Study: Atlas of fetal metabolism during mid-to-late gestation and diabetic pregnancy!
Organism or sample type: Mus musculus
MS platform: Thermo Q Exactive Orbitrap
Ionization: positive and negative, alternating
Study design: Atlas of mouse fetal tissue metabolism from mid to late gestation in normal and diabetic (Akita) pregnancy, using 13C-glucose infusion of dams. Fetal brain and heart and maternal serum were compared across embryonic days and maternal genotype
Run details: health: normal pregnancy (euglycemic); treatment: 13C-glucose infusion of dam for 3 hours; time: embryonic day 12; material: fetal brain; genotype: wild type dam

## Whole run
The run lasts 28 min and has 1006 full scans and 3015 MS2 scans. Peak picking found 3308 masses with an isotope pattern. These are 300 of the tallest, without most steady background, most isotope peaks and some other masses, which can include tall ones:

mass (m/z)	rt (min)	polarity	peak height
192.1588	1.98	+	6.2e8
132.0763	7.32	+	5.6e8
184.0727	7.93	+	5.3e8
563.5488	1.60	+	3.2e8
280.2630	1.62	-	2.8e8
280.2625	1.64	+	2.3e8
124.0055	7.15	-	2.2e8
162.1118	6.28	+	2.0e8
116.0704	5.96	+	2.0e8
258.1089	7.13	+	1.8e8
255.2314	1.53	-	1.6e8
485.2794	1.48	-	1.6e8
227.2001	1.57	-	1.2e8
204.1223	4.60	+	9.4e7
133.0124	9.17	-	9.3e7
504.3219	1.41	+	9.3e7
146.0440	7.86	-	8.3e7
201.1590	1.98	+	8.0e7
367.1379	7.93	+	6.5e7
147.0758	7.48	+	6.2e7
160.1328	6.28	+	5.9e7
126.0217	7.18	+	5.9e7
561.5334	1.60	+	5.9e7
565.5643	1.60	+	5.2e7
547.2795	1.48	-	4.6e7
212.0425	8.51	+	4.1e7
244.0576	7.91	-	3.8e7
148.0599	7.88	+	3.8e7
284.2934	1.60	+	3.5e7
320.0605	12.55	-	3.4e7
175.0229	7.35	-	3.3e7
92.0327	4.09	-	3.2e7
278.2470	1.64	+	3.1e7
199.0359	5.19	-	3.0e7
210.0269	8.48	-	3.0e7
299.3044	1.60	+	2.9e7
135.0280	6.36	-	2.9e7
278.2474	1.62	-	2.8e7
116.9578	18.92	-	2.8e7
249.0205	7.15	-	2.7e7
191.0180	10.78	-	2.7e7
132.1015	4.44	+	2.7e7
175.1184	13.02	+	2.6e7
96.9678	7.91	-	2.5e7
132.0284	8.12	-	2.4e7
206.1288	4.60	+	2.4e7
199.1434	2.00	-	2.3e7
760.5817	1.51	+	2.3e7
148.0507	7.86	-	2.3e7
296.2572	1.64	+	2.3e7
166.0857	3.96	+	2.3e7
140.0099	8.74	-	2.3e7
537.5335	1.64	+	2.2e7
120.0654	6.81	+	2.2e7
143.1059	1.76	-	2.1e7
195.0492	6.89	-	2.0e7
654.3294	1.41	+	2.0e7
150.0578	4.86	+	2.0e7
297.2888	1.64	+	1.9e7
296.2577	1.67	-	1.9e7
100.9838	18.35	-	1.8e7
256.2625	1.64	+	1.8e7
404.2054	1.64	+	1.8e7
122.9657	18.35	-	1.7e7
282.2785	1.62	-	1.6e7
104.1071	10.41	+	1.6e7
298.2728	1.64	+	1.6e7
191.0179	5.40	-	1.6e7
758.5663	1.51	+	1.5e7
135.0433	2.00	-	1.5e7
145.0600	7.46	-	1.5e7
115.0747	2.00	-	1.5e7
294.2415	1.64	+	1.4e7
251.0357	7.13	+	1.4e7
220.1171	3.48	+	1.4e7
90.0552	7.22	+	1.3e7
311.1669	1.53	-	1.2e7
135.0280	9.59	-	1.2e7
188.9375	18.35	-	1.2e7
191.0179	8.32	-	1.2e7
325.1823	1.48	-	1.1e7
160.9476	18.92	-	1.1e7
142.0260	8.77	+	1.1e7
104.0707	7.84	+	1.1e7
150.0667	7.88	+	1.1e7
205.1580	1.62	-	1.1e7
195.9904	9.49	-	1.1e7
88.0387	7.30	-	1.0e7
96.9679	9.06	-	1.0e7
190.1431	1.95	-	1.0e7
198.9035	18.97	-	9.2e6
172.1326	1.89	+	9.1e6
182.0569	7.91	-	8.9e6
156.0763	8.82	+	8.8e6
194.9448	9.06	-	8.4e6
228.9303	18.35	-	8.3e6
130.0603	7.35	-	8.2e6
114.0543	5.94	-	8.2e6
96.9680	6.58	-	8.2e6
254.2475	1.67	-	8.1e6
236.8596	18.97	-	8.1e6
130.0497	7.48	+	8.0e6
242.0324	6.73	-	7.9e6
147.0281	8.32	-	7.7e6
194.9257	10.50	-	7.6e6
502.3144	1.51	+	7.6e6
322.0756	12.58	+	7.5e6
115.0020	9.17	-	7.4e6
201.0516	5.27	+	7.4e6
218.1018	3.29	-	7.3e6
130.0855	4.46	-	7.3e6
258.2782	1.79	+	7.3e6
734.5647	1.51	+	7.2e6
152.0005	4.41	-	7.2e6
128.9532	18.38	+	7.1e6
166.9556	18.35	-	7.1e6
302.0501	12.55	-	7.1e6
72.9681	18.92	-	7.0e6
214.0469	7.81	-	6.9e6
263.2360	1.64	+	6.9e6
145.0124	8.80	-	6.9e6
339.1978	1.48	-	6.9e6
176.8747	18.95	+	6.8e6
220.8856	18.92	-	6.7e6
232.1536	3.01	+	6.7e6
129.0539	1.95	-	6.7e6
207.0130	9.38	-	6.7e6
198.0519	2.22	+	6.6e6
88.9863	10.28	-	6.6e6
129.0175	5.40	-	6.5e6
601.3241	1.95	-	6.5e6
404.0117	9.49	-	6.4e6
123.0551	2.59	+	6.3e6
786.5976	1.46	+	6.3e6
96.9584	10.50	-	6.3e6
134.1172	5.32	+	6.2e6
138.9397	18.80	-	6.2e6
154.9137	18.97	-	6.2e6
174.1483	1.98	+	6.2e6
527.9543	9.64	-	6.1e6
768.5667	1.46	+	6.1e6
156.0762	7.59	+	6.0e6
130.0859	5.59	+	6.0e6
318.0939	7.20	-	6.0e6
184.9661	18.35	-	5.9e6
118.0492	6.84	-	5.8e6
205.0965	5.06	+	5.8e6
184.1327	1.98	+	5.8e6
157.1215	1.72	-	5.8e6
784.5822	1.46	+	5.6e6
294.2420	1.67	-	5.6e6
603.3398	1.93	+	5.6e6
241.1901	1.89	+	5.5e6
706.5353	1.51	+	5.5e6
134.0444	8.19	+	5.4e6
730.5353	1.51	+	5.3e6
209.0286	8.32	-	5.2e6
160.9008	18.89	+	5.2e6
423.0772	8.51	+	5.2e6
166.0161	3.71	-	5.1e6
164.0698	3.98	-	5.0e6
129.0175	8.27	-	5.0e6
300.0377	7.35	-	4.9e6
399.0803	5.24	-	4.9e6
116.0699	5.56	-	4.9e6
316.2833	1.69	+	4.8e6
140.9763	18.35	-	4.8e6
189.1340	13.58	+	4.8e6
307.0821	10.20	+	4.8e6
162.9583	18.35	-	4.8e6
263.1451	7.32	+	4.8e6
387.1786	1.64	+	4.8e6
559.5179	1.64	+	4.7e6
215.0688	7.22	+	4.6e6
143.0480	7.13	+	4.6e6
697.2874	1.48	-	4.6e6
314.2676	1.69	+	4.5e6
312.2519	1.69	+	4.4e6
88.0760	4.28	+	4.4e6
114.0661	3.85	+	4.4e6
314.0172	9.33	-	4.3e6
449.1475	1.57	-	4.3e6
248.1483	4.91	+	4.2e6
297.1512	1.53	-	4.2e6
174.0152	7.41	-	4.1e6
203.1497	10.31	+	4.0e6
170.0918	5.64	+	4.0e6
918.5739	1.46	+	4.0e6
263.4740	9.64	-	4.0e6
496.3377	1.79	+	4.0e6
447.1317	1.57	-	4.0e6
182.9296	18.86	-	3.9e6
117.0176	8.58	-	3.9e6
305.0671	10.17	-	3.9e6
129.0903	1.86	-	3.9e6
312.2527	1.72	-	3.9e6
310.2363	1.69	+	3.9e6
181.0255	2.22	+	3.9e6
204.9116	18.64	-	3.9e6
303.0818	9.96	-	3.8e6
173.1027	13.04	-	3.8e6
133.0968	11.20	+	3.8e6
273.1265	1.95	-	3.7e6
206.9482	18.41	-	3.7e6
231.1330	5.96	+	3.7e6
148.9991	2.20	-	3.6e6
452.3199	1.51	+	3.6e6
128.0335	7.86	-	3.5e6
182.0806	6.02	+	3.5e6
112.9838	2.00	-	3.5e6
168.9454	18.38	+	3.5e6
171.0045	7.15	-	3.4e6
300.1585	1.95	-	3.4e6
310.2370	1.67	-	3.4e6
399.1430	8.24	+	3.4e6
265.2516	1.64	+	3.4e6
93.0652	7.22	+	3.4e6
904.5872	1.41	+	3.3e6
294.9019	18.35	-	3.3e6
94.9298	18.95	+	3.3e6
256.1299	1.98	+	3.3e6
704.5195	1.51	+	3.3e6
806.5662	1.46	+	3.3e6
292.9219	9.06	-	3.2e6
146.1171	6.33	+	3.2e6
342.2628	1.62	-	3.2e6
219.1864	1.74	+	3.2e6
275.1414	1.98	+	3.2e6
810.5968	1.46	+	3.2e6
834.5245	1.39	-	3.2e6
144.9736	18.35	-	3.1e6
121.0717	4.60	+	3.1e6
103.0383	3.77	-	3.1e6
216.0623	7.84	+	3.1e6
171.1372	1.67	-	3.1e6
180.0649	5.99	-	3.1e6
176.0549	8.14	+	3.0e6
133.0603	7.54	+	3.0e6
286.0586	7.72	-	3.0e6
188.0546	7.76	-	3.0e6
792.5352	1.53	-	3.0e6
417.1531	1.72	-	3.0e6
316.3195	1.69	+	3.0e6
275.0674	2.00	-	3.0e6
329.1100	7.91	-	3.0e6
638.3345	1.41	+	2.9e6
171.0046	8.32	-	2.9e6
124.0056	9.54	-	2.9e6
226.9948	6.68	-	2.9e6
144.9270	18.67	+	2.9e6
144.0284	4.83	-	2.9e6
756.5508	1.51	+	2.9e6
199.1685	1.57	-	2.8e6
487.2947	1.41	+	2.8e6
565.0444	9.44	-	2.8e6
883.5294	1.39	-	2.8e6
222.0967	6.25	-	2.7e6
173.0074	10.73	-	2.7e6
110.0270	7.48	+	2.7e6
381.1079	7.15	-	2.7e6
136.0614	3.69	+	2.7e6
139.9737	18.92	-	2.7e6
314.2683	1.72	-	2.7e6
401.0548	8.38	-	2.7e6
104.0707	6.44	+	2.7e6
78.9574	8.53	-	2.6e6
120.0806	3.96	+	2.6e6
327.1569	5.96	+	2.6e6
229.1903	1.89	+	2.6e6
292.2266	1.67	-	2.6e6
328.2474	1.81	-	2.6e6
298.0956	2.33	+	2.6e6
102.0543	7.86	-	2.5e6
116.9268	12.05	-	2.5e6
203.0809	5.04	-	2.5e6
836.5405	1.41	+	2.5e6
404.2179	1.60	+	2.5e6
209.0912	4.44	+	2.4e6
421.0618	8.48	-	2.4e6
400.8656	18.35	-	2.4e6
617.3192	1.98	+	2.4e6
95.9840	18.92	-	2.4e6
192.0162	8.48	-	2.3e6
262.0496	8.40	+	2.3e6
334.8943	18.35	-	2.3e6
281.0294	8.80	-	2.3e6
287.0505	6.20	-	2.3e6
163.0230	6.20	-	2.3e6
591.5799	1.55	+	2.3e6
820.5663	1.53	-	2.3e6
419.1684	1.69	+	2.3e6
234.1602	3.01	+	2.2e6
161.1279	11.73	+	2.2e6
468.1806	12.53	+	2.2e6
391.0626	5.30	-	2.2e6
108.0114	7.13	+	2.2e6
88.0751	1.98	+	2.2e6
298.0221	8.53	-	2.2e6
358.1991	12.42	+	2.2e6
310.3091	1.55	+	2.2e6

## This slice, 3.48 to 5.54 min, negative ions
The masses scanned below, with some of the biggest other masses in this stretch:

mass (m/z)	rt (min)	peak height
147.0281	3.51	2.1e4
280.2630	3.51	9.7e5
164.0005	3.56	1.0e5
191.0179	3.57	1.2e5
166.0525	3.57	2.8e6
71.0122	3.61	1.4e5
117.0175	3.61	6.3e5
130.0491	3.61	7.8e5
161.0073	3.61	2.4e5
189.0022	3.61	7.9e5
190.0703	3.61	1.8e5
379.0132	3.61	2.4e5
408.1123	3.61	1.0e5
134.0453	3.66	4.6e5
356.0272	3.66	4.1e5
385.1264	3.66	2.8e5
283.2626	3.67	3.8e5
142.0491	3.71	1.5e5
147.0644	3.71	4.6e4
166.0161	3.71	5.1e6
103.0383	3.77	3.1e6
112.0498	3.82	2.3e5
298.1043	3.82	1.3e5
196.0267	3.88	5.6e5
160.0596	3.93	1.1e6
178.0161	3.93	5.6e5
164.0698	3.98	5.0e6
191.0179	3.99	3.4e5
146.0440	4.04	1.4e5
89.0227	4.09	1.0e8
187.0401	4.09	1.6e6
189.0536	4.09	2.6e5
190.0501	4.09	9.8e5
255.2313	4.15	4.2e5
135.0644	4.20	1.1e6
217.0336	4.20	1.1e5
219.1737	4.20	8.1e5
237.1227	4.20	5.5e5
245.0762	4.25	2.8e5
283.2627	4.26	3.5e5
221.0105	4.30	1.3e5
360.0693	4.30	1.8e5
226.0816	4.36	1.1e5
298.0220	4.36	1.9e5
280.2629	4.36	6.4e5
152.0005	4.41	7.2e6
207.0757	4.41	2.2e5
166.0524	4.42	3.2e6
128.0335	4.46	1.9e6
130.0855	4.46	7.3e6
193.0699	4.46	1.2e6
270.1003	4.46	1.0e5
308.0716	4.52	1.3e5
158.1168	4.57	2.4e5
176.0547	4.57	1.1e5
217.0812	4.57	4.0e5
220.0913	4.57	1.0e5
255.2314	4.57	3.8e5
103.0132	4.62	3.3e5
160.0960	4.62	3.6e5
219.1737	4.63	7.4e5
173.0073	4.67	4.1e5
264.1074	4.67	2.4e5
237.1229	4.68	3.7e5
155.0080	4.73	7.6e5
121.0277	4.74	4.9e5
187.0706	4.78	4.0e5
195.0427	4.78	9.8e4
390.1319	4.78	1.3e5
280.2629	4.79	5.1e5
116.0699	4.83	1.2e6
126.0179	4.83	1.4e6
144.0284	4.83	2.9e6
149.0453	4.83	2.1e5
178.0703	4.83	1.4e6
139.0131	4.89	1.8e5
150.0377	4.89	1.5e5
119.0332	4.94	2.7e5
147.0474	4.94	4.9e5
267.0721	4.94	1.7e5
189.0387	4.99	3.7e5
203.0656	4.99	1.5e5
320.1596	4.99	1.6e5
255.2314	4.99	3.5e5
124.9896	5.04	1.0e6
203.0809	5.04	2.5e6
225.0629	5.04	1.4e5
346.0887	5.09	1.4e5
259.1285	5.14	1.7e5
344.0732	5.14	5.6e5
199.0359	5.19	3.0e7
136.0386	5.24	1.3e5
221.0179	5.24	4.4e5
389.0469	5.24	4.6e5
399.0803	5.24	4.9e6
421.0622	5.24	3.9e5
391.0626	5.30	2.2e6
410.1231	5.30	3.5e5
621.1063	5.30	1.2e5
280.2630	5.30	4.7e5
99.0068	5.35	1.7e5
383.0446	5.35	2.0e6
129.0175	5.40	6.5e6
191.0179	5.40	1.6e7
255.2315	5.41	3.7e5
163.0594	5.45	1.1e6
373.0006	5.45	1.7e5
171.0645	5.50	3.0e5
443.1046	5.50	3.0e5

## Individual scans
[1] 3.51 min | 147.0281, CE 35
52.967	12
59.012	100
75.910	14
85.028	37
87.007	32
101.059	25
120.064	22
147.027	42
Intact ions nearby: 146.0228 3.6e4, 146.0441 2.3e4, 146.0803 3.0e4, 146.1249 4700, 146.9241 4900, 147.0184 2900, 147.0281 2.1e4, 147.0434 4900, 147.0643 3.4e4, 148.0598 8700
Ion formula C5H7O5-; adduct and structure open. A better scan would help confirm this. Some main peaks are unassigned, so the spectrum may be mixed. The spectrum may be mixed.

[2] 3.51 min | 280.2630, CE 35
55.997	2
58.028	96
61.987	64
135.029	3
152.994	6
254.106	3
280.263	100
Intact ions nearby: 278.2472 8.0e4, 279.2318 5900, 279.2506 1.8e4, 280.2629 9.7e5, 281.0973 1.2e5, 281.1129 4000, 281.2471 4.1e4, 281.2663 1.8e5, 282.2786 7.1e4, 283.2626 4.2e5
Ion formula probably C18H34NO-. Some main peaks are unassigned, so the spectrum may be mixed.

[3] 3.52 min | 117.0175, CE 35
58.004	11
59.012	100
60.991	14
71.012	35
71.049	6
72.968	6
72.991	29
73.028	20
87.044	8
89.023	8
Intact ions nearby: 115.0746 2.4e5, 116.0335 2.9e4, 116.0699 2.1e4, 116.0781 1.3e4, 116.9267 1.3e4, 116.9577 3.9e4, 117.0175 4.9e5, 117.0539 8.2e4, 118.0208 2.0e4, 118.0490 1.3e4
Neutral losses: CO2 to 73.028, CH2O2 to 71.012.

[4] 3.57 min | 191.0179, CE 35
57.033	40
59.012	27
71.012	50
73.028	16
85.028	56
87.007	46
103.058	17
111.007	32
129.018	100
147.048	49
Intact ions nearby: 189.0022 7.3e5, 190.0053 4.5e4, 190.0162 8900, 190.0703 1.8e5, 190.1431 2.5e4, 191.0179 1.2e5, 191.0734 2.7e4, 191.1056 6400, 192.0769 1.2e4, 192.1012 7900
Likely formula C6H8O7 ([M-H]-, ion C6H7O7-).

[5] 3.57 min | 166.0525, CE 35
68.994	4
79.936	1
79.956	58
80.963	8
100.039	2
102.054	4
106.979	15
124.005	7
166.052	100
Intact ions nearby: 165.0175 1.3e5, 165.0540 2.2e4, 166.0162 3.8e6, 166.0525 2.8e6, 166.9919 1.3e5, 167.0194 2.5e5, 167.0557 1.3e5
Reads as inorganic or metal-containing ion. A better scan would help confirm this. The spectrum may be mixed.

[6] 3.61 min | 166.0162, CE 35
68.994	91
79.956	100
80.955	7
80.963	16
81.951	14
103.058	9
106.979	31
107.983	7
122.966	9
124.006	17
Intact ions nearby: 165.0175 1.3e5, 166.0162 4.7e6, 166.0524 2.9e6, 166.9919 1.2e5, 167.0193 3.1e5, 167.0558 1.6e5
Reads as inorganic or metal-containing ion.

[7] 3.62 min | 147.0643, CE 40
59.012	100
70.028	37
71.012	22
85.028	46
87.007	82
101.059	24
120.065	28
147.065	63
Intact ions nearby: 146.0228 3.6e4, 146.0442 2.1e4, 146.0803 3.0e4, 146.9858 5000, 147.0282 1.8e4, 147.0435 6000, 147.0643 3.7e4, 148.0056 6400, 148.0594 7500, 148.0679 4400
Ion formula C6H11O4-; adduct and structure open. A better scan would help confirm this. Some main peaks are unassigned, so the spectrum may be mixed.

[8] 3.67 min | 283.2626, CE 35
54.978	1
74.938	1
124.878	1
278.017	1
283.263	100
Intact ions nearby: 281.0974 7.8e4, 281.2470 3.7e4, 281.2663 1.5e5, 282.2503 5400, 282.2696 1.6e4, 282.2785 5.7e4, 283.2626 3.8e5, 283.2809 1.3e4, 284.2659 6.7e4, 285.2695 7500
Ion formula probably C18H35O2-.

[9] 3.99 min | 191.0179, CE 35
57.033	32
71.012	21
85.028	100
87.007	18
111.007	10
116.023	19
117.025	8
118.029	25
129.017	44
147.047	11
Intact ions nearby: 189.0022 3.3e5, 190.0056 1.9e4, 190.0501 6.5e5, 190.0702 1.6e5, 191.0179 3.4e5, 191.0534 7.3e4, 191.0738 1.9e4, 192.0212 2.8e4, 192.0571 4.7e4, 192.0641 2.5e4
Likely formula C6H8O7 ([M-H]-, ion C6H7O7-). Some main peaks are unassigned, so the spectrum may be mixed.

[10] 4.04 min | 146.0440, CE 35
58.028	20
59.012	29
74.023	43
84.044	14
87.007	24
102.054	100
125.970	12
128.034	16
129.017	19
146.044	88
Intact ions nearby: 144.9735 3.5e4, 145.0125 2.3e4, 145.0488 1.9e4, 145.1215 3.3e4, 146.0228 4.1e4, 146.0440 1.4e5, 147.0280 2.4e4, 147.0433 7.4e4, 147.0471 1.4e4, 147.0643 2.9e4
Neutral losses: NH3 to 129.017, H2O to 128.034, CO2 to 102.054.

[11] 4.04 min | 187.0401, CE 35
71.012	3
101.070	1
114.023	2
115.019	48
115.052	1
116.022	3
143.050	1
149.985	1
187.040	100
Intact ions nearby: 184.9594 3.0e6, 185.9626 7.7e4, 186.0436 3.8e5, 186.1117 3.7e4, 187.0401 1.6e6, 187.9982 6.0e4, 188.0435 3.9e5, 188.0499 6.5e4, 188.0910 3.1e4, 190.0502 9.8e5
Ranked ion formulas (unconfirmed): C11H7O3- 0.62. Top candidate: [M-H]- of C11H8O3.

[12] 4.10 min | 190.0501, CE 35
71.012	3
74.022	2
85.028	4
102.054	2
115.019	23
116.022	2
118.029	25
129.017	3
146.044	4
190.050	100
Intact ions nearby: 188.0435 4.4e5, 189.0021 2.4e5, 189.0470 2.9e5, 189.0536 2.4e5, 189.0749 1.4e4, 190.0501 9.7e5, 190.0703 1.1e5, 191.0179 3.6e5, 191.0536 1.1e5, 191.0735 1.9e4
Likely formula C10H9NO3 ([M-H]-, ion C10H8NO3-).
Peak assignments:
  m/z 190.050 C10H8NO3- (precursor)
  m/z 118.029 C7H4NO- (C3H4O2 lost)

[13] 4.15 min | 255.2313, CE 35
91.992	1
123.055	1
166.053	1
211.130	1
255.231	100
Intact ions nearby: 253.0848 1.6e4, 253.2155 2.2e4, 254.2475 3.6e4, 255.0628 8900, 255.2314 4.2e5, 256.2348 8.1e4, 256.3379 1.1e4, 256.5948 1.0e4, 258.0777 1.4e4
Ion formula probably C16H31O2-.

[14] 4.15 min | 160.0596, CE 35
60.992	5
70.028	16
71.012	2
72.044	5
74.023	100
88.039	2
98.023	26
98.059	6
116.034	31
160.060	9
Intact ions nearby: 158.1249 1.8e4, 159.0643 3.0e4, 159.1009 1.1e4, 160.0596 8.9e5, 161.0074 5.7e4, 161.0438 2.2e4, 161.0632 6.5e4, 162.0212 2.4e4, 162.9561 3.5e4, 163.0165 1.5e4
Likely N-acetyl-threonine, CC(=O)NC(C(=O)O)C(C)O (C6H11NO4, [M-H]-). Some main peaks are unassigned, so the spectrum may be mixed.

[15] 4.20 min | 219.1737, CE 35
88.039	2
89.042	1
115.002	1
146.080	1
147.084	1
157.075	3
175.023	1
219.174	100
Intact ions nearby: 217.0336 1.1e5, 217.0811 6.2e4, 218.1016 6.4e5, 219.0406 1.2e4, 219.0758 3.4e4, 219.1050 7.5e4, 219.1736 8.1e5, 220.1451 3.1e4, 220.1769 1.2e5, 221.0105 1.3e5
Ion formula C15H23O-; adduct and structure open. A better scan would help confirm this.

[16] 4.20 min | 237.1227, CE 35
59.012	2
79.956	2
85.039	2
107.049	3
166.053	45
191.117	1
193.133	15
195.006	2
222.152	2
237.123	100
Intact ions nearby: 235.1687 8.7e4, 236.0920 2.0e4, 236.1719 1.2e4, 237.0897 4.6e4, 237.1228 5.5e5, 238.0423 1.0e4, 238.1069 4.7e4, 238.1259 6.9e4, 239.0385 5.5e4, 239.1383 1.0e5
Ion formula probably C12H17N2O3-. A better scan would help confirm this.

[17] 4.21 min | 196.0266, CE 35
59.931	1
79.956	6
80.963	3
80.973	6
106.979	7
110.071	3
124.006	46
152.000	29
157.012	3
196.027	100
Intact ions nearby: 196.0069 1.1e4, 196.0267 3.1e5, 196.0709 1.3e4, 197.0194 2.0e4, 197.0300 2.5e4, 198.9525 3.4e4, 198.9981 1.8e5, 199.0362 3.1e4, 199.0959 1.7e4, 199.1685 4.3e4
Ion formula C5H10NO5S-; adduct and structure open.

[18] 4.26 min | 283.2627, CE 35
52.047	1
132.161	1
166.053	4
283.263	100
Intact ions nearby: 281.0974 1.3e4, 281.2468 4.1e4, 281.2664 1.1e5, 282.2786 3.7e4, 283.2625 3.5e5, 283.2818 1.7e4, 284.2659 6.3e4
Ion formula probably C18H35O2-.

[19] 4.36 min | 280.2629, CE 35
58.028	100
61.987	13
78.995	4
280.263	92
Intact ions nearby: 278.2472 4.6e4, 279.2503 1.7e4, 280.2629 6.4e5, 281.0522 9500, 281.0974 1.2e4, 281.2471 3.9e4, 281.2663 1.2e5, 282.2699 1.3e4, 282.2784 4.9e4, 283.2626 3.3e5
Ion formula probably C18H34NO-. Some main peaks are unassigned, so the spectrum may be mixed.

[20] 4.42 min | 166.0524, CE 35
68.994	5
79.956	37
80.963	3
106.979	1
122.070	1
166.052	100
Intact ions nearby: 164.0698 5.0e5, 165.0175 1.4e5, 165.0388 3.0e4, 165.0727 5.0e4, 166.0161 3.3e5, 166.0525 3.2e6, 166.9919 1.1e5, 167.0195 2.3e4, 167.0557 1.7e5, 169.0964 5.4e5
Reads as inorganic or metal-containing ion. A better scan would help confirm this.

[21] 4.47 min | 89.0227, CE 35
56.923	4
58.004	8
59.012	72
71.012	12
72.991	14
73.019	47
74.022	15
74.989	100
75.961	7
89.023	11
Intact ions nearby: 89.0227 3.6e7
Neutral losses: H2O to 71.012, CH2O to 59.012.

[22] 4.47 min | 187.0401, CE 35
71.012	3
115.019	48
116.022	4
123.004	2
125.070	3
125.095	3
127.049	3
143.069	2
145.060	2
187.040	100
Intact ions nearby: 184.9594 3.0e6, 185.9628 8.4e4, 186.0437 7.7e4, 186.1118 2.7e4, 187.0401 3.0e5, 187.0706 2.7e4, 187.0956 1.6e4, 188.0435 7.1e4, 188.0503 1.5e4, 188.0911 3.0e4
Ranked ion formulas (unconfirmed): C11H7O3- 0.40.

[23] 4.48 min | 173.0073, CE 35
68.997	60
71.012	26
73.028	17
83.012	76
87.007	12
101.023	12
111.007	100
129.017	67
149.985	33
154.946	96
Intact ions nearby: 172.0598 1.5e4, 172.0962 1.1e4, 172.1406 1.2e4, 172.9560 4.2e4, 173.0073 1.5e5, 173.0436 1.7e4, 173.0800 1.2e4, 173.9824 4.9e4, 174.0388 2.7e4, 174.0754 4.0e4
Ion formula probably C6H5O6-. This ion alone may not settle the call. Some main peaks are unassigned, so the spectrum may be mixed.

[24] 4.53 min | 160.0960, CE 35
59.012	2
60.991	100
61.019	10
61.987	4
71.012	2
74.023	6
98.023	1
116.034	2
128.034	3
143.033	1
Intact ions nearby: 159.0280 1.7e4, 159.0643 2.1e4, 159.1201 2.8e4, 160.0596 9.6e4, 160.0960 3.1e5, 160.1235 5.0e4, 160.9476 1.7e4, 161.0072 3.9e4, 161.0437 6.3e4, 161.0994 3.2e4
Ion formula probably C7H14NO3-. Some main peaks are unassigned, so the spectrum may be mixed.

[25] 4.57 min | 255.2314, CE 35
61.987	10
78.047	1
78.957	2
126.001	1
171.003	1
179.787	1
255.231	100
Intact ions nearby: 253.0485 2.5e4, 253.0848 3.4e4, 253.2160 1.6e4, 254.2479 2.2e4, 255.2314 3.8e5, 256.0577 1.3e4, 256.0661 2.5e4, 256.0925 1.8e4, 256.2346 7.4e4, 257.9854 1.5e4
Ion formula probably C16H31O2-.

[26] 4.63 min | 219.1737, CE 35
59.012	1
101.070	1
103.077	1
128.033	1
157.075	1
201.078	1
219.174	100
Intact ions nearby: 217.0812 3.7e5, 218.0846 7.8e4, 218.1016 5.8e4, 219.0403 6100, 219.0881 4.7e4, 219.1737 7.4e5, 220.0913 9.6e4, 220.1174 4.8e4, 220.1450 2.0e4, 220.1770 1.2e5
Ion formula probably C15H23O-. A better scan would help confirm this.

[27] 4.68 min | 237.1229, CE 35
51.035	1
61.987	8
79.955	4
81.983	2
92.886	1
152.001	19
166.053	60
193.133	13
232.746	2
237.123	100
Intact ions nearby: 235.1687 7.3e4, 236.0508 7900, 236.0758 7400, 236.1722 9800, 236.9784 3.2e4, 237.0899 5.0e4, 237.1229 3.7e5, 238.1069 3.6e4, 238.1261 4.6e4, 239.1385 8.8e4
Ion formula probably C12H17N2O3-. A better scan would help confirm this.

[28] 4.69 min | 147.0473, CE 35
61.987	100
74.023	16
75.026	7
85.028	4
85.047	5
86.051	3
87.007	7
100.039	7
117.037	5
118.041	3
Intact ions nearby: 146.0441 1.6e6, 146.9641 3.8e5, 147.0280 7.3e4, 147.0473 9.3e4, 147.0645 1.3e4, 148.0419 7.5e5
Ion formula probably C5H8NO4-. The selected precursor is its M+1 isotope peak. The spectrum may be mixed.

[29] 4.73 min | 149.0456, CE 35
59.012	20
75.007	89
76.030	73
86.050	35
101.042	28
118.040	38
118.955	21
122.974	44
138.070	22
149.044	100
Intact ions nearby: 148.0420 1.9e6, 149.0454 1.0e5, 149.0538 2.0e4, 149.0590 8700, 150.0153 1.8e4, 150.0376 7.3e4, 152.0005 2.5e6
Ion formula probably C5H9O5-. A better scan would help confirm this. Some main peaks are unassigned, so the spectrum may be mixed.

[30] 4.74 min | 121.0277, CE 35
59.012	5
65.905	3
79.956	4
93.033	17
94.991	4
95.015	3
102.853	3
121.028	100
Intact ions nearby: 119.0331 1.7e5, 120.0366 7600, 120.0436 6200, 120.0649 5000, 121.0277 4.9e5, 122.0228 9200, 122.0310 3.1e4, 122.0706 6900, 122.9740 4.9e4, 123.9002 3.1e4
Neutral losses: CO to 93.033.

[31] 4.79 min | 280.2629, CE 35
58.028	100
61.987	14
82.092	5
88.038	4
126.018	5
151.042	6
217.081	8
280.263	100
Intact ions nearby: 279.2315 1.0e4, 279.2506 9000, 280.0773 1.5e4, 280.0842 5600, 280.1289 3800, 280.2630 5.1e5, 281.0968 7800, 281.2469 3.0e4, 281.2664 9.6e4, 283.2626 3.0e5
Ion formula probably C18H34NO-. Some main peaks are unassigned, so the spectrum may be mixed.

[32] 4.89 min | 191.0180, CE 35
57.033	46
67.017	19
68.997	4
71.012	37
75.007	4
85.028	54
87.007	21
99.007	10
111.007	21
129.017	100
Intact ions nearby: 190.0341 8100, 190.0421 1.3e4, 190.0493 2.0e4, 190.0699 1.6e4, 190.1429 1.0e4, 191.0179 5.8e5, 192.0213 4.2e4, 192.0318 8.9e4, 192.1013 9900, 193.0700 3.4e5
Ion formula C6H7O7-; adduct and structure open. Some main peaks are unassigned, so the spectrum may be mixed.

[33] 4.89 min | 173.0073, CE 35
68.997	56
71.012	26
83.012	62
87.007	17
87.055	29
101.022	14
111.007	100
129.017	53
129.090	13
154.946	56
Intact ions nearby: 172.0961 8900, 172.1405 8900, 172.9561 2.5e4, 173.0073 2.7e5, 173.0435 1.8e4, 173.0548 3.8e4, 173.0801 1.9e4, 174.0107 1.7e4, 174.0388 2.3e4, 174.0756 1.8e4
Ion formula probably C6H5O6-. This ion alone may not settle the call. Some main peaks are unassigned, so the spectrum may be mixed.

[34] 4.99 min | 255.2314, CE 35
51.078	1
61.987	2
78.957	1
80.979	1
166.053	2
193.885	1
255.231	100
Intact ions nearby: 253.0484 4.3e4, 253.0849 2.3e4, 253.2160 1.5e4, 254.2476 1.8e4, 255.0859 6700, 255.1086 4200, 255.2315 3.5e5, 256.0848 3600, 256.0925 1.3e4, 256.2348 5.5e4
Ion formula probably C16H31O2-.

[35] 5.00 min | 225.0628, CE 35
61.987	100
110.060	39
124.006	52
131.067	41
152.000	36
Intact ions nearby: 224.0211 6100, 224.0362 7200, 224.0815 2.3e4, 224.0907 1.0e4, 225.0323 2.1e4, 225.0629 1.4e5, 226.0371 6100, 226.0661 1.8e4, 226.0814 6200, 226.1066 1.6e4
Ion formula C11H10N2NaO2-; adduct and structure open. This ion alone may not settle the call. Some main peaks are unassigned, so the spectrum may be mixed.

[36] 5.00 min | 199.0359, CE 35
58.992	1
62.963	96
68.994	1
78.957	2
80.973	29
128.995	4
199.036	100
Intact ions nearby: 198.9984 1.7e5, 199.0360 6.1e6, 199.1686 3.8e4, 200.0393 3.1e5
Ion formula probably C5H12O6P-. Some main peaks are unassigned, so the spectrum may be mixed.

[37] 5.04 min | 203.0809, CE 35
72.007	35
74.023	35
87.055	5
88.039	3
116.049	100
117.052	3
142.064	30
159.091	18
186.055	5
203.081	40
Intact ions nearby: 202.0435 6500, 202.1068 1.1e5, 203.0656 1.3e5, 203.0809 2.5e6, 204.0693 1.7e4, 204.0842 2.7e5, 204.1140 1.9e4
Ion formula probably C11H11N2O2-. This spectrum alone may not be enough to confirm it. Some main peaks are unassigned, so the spectrum may be mixed.

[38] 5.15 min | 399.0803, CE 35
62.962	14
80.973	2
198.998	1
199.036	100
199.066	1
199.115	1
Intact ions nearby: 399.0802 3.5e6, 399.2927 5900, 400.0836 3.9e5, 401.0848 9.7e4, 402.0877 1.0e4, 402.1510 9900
Comes out with scan 36, and the two masses fit one molecule, C5H13O6P, as [M-H]- there and [2M-H]- here. Going by this scan only: Possibly a dimer of the ion at 199.036.

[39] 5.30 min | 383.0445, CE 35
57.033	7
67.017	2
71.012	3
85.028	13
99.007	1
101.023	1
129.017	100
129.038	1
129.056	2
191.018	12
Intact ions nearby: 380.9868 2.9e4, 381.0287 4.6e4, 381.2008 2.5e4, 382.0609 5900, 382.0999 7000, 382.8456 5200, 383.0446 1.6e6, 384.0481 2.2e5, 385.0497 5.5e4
Ion formula C12H15O14-; adduct and structure open. This ion alone may not settle the call. Some main peaks are unassigned, so the spectrum may be mixed.

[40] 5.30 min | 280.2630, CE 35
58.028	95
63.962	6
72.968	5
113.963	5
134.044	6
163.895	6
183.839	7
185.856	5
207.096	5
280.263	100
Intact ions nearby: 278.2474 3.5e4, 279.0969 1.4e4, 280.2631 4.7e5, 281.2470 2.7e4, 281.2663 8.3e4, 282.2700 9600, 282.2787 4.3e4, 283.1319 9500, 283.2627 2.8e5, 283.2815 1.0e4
Ion formula probably C18H34NO-.

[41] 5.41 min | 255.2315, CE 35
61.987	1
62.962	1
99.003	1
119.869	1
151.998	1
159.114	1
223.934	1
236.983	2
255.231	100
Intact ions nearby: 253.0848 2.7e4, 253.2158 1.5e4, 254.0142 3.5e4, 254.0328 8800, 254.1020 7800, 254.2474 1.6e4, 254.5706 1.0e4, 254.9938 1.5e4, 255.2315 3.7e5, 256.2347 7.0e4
Ion formula probably C16H31O2-.

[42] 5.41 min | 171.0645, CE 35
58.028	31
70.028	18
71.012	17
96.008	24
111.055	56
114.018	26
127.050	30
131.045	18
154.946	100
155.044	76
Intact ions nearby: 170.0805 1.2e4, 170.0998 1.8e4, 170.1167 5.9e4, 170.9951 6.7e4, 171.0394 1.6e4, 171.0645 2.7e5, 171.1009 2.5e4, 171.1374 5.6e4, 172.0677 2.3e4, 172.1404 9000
Low-mass fragments fit 114.018 C4H4NO3-.

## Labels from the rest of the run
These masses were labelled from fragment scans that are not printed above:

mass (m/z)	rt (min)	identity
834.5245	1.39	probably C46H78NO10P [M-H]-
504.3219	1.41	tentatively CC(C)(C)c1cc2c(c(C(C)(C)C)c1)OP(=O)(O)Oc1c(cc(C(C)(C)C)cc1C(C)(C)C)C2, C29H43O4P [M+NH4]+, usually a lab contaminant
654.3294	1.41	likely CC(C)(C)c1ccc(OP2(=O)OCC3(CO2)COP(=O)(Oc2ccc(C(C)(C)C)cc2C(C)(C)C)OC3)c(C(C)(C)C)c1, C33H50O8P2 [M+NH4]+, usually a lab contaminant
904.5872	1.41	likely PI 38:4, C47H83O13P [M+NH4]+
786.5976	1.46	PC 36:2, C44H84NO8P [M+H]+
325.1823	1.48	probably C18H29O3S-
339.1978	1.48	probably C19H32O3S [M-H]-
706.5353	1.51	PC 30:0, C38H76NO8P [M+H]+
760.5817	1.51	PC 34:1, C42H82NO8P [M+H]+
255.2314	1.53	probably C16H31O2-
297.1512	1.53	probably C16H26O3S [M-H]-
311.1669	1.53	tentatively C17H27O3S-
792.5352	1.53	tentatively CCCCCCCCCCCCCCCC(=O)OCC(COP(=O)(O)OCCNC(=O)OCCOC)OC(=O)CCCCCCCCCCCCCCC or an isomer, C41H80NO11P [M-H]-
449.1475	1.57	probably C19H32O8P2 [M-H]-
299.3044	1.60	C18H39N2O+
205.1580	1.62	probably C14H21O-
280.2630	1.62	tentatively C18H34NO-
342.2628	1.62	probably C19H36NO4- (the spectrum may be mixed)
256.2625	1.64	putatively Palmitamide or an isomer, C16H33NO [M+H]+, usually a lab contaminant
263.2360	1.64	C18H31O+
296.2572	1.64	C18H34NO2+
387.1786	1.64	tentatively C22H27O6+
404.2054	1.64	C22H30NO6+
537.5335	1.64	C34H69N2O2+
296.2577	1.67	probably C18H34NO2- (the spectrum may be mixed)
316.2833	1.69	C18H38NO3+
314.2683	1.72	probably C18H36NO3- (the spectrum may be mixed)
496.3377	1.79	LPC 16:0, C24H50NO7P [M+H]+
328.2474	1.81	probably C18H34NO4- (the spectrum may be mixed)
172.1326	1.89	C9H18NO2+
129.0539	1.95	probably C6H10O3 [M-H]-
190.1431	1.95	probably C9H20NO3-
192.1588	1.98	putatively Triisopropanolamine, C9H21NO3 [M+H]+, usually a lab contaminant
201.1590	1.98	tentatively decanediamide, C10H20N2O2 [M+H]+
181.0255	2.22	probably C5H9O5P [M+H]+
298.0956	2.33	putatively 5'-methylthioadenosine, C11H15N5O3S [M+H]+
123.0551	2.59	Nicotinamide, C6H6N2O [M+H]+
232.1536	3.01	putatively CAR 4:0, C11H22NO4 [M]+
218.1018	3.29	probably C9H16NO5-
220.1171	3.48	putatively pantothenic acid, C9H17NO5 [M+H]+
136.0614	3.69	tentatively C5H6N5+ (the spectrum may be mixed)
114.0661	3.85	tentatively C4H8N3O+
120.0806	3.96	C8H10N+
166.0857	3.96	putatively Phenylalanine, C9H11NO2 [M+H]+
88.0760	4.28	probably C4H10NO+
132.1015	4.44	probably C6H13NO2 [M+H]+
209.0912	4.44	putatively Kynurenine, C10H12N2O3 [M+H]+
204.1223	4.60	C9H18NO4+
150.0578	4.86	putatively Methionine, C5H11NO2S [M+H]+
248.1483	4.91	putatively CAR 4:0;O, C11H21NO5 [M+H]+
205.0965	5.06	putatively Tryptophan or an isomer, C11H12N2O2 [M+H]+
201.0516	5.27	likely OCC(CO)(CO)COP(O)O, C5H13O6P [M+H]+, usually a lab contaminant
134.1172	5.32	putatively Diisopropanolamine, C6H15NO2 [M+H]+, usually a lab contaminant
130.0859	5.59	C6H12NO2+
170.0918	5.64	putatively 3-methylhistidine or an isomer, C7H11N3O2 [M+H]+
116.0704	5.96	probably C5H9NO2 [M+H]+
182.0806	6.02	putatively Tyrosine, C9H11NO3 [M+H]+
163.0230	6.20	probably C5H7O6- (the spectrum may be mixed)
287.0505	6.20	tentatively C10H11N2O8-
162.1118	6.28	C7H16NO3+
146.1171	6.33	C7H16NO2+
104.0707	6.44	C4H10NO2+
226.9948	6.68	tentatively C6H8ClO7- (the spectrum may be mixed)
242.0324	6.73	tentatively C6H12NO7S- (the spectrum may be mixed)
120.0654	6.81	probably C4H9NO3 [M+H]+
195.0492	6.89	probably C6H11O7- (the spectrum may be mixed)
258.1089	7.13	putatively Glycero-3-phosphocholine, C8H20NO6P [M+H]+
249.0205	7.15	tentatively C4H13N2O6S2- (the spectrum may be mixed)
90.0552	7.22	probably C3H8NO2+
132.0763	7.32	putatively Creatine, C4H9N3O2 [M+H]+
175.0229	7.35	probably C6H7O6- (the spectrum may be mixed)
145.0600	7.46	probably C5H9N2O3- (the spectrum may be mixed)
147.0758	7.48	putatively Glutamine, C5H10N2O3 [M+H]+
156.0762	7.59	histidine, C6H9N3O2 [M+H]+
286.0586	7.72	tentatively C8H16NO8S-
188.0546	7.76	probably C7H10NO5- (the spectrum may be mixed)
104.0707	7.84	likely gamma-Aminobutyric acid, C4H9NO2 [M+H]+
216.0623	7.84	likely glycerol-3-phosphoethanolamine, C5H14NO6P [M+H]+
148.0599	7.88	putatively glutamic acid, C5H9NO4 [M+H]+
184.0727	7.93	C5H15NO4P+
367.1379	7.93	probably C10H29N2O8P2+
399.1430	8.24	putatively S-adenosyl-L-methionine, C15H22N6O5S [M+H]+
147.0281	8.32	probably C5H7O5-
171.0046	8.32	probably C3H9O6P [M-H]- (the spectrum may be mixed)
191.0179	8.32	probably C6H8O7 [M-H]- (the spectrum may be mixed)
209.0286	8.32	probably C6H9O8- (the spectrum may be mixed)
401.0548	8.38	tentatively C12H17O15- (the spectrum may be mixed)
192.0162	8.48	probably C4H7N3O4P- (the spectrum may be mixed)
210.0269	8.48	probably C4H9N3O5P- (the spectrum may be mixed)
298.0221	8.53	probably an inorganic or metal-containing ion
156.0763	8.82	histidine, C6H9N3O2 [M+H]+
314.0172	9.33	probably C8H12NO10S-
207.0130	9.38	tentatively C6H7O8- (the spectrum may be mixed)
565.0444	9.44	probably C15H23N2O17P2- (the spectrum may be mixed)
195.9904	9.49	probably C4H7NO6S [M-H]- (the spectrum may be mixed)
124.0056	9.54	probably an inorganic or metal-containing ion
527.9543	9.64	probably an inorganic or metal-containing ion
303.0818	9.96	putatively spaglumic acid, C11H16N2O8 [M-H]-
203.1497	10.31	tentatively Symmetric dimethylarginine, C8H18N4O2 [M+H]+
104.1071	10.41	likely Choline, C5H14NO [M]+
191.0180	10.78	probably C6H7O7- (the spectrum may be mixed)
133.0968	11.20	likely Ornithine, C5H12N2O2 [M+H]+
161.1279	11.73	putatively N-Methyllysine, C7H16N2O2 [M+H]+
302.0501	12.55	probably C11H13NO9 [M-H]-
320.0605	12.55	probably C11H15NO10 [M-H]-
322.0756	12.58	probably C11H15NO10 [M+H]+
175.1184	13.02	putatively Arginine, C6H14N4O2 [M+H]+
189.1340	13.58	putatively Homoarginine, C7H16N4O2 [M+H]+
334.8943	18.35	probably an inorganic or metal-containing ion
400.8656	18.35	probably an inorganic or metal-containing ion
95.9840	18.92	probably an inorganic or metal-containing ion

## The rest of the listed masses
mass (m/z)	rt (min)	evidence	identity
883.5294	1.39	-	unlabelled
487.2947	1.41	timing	probably [M+H]+ of the molecule that gives 504.3219 (C29H43O4P), usually a lab contaminant
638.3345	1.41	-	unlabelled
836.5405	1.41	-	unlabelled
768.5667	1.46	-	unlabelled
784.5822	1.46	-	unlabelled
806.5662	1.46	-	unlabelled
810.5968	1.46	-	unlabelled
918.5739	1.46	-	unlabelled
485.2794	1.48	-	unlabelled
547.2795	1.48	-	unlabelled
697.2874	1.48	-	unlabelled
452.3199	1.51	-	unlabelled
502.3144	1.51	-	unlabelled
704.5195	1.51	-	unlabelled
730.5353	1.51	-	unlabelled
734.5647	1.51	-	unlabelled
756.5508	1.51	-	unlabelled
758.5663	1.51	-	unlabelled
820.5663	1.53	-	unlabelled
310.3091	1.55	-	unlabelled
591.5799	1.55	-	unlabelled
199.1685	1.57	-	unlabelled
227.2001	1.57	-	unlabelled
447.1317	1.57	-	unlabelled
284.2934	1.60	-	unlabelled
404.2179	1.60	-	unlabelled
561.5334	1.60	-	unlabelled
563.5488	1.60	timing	probably [2M+H]+ of the molecule that gives 299.3044 (C18H35NO)
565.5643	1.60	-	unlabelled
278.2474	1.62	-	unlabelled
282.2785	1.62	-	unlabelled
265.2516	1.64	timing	probably [M+H-NH3]+ of the molecule that gives 299.3044 (C18H35NO)
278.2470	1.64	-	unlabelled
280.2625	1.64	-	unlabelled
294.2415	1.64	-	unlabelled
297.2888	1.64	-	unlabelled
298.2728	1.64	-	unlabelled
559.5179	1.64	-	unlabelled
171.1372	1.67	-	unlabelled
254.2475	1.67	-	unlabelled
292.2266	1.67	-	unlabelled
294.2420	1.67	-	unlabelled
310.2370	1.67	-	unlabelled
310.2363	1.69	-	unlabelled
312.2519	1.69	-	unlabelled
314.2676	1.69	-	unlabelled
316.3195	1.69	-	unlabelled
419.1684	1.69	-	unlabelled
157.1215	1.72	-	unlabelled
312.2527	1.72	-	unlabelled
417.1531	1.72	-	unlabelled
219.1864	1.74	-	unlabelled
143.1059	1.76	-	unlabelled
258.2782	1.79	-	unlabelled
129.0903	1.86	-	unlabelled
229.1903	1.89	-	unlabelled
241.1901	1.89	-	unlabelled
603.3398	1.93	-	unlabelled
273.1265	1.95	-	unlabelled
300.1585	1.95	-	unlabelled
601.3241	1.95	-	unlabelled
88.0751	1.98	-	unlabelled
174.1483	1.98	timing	probably [M+H-H2O]+ of the molecule that gives 192.1588 (putatively Triisopropanolamine), usually a lab contaminant
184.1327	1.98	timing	probably [M+H-NH3]+ of the molecule that gives 201.1590 (tentatively decanediamide)
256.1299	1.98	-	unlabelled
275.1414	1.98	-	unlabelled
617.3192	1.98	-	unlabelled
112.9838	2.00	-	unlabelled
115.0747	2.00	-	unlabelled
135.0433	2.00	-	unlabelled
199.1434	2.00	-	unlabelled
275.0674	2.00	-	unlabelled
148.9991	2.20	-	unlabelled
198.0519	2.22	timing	probably [M+NH4]+ of the molecule that gives 181.0255 (C5H9O5P)
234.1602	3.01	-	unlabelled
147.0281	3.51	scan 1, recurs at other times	probably C5H7O5- (the spectrum may be mixed) (perhaps background, or a peak's tail)
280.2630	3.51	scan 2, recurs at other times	tentatively C18H34NO- (the spectrum may be mixed) (perhaps background, or a peak's tail)
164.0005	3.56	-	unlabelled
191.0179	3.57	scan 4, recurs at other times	probably C6H8O7 [M-H]- (perhaps background, or a peak's tail)
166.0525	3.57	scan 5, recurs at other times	probably an inorganic or metal-containing ion (perhaps background, or a peak's tail)
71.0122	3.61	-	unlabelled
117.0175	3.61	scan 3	unlabelled
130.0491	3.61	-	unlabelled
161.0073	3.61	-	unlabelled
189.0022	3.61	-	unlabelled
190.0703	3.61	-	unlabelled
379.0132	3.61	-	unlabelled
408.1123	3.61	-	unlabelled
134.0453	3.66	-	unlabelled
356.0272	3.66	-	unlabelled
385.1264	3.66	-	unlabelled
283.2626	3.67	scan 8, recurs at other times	tentatively C18H35O2- (perhaps background, or a peak's tail)
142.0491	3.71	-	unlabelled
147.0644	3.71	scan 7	probably C6H11O4- (the spectrum may be mixed)
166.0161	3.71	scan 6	probably an inorganic or metal-containing ion
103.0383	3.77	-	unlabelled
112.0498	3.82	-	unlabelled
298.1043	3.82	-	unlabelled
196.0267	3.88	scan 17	probably C5H10NO5S-
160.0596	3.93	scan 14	likely N-acetyl-threonine, C6H11NO4 [M-H]- (the spectrum may be mixed)
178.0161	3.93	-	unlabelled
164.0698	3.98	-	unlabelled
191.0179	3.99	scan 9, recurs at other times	probably C6H8O7 [M-H]- (the spectrum may be mixed) (perhaps background, or a peak's tail)
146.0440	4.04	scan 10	unlabelled
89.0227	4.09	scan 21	unlabelled
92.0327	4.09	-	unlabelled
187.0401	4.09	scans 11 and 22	unlabelled
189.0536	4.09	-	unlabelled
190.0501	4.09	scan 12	probably C10H9NO3 [M-H]-
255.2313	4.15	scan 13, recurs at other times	tentatively C16H31O2- (perhaps background, or a peak's tail)
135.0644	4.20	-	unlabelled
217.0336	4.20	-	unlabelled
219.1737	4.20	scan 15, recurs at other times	probably C15H23O- (perhaps background, or a peak's tail)
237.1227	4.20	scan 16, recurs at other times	tentatively C12H17N2O3- (perhaps background, or a peak's tail)
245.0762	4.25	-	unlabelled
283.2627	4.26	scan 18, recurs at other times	tentatively C18H35O2- (perhaps background, or a peak's tail)
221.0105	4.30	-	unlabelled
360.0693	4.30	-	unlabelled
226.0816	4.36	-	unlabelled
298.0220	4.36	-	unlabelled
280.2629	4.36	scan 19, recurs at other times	tentatively C18H34NO- (the spectrum may be mixed) (perhaps background, or a peak's tail)
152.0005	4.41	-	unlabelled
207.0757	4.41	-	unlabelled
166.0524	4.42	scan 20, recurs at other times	probably an inorganic or metal-containing ion (perhaps background, or a peak's tail)
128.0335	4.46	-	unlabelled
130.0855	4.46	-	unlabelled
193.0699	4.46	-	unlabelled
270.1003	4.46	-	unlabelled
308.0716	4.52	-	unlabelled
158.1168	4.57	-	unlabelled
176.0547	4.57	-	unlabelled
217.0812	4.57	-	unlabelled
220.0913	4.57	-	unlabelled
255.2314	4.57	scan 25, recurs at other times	tentatively C16H31O2- (perhaps background, or a peak's tail)
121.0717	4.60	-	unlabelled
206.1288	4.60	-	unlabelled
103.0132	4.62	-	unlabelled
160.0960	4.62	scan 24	tentatively C7H14NO3- (the spectrum may be mixed)
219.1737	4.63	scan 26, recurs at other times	tentatively C15H23O- (perhaps background, or a peak's tail)
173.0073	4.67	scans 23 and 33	tentatively C6H5O6- (the spectrum may be mixed)
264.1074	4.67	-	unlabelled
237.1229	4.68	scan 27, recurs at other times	tentatively C12H17N2O3- (perhaps background, or a peak's tail)
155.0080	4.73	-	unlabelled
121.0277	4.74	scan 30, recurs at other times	unlabelled (perhaps background, or a peak's tail)
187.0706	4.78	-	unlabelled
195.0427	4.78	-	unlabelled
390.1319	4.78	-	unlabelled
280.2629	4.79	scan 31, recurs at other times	tentatively C18H34NO- (the spectrum may be mixed) (perhaps background, or a peak's tail)
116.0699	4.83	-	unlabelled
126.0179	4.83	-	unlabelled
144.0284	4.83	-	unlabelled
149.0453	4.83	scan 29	tentatively C5H9O5- (the spectrum may be mixed)
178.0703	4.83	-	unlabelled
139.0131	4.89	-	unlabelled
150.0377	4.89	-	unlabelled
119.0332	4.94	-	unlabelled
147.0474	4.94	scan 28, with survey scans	probably an isotope peak of 146.0441
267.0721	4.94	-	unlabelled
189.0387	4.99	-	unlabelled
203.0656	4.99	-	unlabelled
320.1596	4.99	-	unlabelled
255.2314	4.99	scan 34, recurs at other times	tentatively C16H31O2- (perhaps background, or a peak's tail)
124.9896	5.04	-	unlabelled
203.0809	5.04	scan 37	tentatively C11H11N2O2- (the spectrum may be mixed)
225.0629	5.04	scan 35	probably C11H10N2NaO2- (the spectrum may be mixed)
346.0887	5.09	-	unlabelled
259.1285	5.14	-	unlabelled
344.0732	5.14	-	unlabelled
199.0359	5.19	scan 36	tentatively C5H12O6P- (the spectrum may be mixed), which with 221.0179, 399.0803 and 421.0622 fits [M-H]- of C5H13O6P
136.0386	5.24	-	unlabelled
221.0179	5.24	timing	probably [M+Na-2H]- of the molecule that gives 199.0359 (tentatively C5H13O6P)
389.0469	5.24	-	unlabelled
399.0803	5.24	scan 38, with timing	probably [2M-H]- of the molecule that gives 199.0359 (tentatively C5H13O6P)
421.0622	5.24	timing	probably [2M+Na-2H]- of the molecule that gives 199.0359 (tentatively C5H13O6P)
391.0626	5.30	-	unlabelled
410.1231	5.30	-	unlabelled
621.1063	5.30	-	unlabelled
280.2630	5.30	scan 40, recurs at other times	tentatively C18H34NO- (perhaps background, or a peak's tail)
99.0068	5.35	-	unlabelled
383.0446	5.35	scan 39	probably C12H15O14- (the spectrum may be mixed)
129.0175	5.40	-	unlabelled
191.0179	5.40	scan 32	probably C6H7O7- (the spectrum may be mixed)
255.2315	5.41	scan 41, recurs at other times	tentatively C16H31O2- (perhaps background, or a peak's tail)
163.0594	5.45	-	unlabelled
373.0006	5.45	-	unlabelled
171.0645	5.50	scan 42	unlabelled
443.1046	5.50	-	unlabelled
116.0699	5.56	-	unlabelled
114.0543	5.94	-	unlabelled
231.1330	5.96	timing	probably [2M+H]+ of the molecule that gives 116.0704 (C5H9NO2)
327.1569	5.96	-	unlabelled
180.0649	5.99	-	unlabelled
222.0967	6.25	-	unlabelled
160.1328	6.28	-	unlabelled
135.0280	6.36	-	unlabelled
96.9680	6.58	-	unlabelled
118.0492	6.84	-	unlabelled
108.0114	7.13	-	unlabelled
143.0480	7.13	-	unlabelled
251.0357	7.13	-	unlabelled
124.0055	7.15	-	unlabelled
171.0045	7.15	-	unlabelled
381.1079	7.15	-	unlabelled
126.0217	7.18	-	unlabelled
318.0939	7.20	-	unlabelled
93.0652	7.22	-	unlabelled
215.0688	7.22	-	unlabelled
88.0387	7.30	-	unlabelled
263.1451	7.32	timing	probably [2M+H]+ of the molecule that gives 132.0763 (putatively Creatine)
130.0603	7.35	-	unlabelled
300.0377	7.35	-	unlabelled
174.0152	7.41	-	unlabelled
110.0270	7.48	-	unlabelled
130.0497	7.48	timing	probably [M+H-NH3]+ of the molecule that gives 147.0758 (putatively Glutamine)
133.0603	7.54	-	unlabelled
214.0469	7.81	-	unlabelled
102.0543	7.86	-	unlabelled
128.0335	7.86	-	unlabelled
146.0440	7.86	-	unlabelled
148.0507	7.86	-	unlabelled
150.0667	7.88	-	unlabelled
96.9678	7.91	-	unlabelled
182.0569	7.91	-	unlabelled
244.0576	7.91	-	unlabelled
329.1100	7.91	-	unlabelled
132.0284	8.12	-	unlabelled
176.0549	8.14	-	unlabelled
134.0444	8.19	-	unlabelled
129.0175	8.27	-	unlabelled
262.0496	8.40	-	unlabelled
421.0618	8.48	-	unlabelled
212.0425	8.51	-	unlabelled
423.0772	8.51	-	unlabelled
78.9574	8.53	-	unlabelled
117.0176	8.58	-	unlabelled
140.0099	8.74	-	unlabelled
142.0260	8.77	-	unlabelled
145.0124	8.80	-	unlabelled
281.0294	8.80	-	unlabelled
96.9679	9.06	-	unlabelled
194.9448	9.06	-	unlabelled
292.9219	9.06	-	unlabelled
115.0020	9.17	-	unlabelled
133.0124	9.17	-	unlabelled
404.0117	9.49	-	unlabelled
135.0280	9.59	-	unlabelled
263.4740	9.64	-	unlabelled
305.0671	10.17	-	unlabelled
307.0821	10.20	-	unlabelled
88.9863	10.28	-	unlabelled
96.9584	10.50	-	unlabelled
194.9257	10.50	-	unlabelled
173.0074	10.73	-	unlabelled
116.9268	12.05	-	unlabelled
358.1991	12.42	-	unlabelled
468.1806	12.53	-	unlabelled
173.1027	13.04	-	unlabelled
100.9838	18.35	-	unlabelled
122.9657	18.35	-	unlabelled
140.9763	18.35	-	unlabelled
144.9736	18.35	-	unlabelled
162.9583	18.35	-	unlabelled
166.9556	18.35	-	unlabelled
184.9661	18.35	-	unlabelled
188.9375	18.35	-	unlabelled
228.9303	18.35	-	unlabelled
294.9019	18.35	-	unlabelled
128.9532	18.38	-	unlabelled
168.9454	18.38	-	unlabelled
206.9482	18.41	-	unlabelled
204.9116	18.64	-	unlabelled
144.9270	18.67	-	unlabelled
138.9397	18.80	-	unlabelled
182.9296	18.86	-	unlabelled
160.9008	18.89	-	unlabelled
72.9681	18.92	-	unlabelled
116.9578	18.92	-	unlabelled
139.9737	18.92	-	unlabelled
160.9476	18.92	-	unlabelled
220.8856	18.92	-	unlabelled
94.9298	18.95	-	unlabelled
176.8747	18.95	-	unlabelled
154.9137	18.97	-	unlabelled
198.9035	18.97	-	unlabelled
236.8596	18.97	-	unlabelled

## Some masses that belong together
- At 1.41 min, 2 masses probably come from one molecule, tentatively CC(C)(C)c1cc2c(c(C(C)(C)C)c1)OP(=O)(O)Oc1c(cc(C(C)(C)C)cc1C(C)(C)C)C2 (C29H43O4P), usually a lab contaminant: 504.3219 [M+NH4]+ and 487.2947 [M+H]+.
- At 1.60 min, 3 masses probably come from one molecule, C18H35NO: 299.3044 [M+NH4]+, 563.5488 [2M+H]+ and 265.2516 [M+H-NH3]+.
- At 1.98 min, 2 masses probably come from one molecule, putatively Triisopropanolamine (C9H21NO3), usually a lab contaminant: 192.1588 [M+H]+ and 174.1483 [M+H-H2O]+.
- At 1.98 min, 2 masses probably come from one molecule, tentatively decanediamide (C10H20N2O2): 201.1590 [M+H]+ and 184.1327 [M+H-NH3]+.
- At 2.22 min, 2 masses probably come from one molecule, C5H9O5P: 181.0255 [M+H]+ and 198.0519 [M+NH4]+.
- At 5.19 min, 4 masses probably come from one molecule, C5H13O6P: 199.0359 [M-H]-, 221.0179 [M+Na-2H]-, 399.0803 [2M-H]- and 421.0622 [2M+Na-2H]-.
- At 5.96 min, 2 masses probably come from one molecule, C5H9NO2: 116.0704 [M+H]+ and 231.1330 [2M+H]+.
- At 7.32 min, 2 masses probably come from one molecule, putatively Creatine (C4H9N3O2): 132.0763 [M+H]+ and 263.1451 [2M+H]+.
- At 7.48 min, 2 masses probably come from one molecule, putatively Glutamine (C5H10N2O3): 147.0758 [M+H]+ and 130.0497 [M+H-NH3]+.